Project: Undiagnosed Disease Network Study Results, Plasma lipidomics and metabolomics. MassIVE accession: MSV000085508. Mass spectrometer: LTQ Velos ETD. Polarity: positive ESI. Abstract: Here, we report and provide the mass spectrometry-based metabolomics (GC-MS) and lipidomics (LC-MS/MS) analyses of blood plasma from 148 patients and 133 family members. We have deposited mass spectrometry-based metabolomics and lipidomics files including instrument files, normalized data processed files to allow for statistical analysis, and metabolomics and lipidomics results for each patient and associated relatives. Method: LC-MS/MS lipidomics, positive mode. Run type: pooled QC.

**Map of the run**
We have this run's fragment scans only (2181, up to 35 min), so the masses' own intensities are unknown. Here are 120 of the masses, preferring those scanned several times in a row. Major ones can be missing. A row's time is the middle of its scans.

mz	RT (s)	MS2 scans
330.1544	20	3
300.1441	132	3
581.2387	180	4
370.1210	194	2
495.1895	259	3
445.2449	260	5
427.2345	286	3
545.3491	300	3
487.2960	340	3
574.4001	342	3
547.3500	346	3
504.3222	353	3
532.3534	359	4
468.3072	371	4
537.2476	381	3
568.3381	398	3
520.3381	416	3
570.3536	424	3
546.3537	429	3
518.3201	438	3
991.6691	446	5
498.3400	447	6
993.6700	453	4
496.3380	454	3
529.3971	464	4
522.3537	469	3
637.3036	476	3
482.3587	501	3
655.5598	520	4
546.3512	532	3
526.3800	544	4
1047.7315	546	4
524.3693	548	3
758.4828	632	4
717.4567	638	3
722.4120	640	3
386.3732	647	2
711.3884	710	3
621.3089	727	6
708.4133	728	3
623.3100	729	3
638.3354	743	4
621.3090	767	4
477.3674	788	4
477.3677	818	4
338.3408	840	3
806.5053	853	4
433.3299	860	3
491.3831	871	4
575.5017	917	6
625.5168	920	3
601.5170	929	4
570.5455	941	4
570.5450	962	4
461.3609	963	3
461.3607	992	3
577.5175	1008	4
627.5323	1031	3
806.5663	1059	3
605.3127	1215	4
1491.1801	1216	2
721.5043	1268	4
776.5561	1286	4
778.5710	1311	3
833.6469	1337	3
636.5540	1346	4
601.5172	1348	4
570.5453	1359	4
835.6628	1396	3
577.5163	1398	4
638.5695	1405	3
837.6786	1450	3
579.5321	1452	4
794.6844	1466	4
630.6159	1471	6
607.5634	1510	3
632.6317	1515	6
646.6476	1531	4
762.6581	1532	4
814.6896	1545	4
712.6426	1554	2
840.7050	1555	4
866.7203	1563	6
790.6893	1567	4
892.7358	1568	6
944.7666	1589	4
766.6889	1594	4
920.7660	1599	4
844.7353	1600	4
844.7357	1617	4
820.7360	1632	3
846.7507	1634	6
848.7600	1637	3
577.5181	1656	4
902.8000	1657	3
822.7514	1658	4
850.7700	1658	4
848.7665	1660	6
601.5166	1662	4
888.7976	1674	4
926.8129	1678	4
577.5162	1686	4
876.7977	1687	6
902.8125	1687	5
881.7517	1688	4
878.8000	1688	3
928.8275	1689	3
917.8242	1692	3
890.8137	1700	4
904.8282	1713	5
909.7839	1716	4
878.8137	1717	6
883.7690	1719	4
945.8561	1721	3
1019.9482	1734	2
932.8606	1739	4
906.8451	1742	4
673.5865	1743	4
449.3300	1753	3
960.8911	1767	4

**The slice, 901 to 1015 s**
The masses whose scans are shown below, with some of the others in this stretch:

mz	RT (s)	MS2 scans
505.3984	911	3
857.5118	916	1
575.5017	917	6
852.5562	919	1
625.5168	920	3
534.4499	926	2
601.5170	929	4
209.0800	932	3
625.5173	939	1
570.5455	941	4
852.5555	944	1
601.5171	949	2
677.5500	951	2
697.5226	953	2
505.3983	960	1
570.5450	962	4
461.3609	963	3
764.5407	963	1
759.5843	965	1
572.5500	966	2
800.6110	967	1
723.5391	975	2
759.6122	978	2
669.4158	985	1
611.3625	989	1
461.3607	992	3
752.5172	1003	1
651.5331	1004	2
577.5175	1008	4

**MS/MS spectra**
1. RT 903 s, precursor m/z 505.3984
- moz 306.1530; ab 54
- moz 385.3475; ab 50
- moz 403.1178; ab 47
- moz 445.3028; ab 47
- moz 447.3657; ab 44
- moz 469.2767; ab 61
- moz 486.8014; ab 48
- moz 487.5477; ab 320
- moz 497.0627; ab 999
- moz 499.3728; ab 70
Tentative composition C30H53N2O4+. This scan alone may not settle the call. Some main peaks are unassigned, so the spectrum may be mixed.

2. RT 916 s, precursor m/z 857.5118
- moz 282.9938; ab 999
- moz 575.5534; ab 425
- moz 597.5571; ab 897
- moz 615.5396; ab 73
Tentative composition C43H79NaO13P+. This scan alone may not settle the call. (p = 0.89)

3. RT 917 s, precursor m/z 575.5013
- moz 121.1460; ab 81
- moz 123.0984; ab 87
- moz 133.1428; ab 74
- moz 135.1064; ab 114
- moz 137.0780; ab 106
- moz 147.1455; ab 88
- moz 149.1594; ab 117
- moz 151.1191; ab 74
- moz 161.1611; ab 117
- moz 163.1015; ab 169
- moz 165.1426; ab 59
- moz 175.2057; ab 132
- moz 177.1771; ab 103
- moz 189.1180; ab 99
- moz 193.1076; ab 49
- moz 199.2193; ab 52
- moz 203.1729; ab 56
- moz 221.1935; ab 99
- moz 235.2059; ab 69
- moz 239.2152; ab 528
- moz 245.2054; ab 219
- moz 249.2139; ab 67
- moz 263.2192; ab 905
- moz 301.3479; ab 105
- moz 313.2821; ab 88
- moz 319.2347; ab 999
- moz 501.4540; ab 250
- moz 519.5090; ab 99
The ion is C37H67O4+. This scan alone may not settle the call.

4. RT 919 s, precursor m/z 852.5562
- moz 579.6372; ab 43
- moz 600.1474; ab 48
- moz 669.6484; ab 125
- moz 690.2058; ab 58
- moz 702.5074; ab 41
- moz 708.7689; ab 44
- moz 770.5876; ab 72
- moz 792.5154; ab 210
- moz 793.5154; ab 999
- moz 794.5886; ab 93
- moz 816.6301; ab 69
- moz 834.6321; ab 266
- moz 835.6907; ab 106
Tentative composition C43H83NO13P+. Another ion of the same compound would help confirm this.

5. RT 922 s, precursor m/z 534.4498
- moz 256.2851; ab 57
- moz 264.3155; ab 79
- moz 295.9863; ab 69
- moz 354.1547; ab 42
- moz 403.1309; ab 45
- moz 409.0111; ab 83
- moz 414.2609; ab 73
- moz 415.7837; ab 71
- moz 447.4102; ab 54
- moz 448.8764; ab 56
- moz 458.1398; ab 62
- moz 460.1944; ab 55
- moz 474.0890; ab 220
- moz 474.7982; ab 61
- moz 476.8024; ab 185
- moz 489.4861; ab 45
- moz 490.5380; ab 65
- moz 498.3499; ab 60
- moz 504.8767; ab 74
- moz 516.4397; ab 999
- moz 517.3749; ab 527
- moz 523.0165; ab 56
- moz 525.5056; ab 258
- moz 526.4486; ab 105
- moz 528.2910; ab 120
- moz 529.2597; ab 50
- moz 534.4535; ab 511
Tentative composition C33H60NO4+.

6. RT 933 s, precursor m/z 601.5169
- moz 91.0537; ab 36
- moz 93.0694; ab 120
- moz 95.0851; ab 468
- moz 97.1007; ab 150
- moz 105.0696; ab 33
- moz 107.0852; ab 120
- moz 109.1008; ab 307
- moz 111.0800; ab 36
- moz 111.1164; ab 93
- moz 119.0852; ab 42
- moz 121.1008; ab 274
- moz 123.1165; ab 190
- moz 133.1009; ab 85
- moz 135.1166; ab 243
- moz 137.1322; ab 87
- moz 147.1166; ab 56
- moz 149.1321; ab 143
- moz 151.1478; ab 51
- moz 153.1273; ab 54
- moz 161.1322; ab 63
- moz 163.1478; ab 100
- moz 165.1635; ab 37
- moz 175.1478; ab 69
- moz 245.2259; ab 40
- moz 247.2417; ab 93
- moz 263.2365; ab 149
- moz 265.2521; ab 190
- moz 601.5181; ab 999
Peaks explained: 121.1008 C9H13+, 109.1008 C8H13+, 95.0851 C7H11+. Ion C39H69O4+, likely [M+H-H2O]+ of C39H70O5; structure open. (p = 0.84)

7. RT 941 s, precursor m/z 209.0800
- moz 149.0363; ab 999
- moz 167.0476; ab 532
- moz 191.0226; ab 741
Tentative composition C11H13O4+. This scan alone may not settle the call. Some main peaks are unassigned, so the spectrum may be mixed.

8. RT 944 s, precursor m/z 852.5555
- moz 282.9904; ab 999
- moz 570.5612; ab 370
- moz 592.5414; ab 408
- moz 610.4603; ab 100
Tentative composition C48H79NNaO10+. Another ion of the same compound would help confirm this. Some main peaks are unassigned, so the spectrum may be mixed.

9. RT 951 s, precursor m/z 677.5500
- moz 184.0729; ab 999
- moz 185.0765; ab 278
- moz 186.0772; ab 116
Reads as inorganic or metal-containing ion. This scan alone may not settle the call. (p = 0.73)

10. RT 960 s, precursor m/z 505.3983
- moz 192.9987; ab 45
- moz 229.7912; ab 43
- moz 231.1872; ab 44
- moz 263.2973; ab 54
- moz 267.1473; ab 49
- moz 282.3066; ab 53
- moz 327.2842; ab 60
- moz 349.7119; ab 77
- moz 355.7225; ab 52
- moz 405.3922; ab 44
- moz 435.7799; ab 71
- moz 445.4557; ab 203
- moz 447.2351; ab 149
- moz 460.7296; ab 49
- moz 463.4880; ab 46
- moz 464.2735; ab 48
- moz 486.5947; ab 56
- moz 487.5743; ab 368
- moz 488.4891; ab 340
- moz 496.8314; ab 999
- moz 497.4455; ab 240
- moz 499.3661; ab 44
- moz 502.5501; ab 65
Tentative composition C30H53N2O4+. This scan alone may not settle the call. Some main peaks are unassigned, so the spectrum may be mixed.

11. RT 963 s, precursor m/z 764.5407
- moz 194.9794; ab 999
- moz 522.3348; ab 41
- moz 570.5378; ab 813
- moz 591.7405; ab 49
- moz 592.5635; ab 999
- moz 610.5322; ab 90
Tentative composition C40H79NO10P+. (p = 0.72)

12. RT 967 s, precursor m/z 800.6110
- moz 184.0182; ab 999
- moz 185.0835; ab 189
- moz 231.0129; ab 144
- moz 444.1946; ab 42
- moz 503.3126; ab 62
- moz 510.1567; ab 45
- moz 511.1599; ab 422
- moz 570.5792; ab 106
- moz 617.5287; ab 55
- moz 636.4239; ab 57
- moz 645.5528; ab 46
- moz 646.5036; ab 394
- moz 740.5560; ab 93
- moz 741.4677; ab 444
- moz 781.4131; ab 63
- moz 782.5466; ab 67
Tentative composition C45H87NO8P+. This scan alone may not settle the call. Some main peaks are unassigned, so the spectrum may be mixed.

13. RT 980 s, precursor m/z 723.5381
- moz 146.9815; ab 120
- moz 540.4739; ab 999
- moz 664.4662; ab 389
Tentatively the lipid SM 34:2;O2 (C39H77N2O6P, [M+Na]+). (p = 0.55)

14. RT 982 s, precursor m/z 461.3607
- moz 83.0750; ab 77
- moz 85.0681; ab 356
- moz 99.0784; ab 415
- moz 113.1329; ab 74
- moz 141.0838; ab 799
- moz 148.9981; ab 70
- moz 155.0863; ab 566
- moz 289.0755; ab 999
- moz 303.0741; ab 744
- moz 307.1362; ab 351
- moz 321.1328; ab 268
Tentative composition C29H49O4+. This scan alone may not settle the call. Some main peaks are unassigned, so the spectrum may be mixed.

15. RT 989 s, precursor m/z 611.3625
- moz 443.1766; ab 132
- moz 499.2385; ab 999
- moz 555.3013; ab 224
Tentative composition C40H52O3P+. (p = 0.66).
Structure candidates for C40H51O3P [M+H]+, most likely first: CC(C)(C)c1ccc(OP(Oc2ccc(-c3ccccc3)cc2)Oc2ccc(C(C)(C)C)cc2C(C)(C)C)c(C(C)(C)C)c1 (in silico) 0.10 | other 0.90

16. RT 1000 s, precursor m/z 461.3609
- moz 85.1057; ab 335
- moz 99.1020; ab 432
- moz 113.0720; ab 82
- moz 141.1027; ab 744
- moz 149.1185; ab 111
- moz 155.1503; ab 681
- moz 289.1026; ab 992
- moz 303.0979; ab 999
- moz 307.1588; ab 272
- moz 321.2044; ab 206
The ion is C29H49O4+. This scan alone may not settle the call. Some main peaks are unassigned, so the spectrum may be mixed.

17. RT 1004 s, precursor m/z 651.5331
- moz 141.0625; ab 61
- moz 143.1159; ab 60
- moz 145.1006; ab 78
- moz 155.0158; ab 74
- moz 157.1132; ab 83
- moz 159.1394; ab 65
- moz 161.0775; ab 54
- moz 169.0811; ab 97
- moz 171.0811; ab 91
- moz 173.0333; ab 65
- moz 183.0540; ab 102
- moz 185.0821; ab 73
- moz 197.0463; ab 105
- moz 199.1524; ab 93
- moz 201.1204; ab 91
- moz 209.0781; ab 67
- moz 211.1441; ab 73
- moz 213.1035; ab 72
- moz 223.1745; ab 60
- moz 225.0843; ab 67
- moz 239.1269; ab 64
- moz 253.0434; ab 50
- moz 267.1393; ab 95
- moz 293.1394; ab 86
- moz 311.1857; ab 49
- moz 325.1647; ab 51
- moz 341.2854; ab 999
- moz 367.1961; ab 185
Tentative composition C43H71O4+. This scan alone may not settle the call.

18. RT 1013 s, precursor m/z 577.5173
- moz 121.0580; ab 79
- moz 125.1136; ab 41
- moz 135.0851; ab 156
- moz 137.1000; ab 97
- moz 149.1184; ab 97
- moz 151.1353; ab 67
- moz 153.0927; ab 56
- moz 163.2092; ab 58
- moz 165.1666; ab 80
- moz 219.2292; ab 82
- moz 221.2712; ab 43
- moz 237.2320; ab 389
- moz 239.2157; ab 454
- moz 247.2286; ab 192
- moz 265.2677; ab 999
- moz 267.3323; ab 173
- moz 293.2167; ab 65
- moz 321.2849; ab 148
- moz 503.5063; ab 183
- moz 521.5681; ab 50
The ion is C37H69O4+. This scan alone may not settle the call.

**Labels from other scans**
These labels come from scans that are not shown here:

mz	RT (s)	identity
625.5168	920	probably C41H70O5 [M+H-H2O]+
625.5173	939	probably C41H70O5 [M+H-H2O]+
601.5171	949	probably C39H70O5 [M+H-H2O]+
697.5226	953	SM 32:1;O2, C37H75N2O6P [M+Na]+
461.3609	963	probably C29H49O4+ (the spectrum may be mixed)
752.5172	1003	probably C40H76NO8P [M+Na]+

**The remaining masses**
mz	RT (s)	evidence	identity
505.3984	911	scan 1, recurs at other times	tentatively C30H53N2O4+ (the spectrum may be mixed) (perhaps background, or a peak's tail)
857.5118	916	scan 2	tentatively C43H79NaO13P+
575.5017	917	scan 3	probably C37H67O4+
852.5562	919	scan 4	tentatively C43H83NO13P+
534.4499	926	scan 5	tentatively C33H60NO4+
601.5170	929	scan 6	probably C39H70O5 [M+H-H2O]+
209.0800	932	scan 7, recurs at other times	tentatively C11H13O4+ (the spectrum may be mixed) (perhaps background, or a peak's tail)
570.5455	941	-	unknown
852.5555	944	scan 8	tentatively C48H79NNaO10+ (the spectrum may be mixed)
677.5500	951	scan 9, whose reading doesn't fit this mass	unknown
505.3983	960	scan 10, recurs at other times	tentatively C30H53N2O4+ (the spectrum may be mixed) (perhaps background, or a peak's tail)
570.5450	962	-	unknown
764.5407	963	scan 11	tentatively C40H79NO10P+
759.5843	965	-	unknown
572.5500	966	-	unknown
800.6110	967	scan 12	tentatively C45H87NO8P+ (the spectrum may be mixed)
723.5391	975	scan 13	tentatively SM 34:2;O2, C39H77N2O6P [M+Na]+
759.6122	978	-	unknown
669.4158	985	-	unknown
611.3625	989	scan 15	tentatively C40H52O3P+
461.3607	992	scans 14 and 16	tentatively C29H49O4+ (the spectrum may be mixed)
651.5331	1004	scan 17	tentatively C43H71O4+
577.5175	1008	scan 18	probably C37H69O4+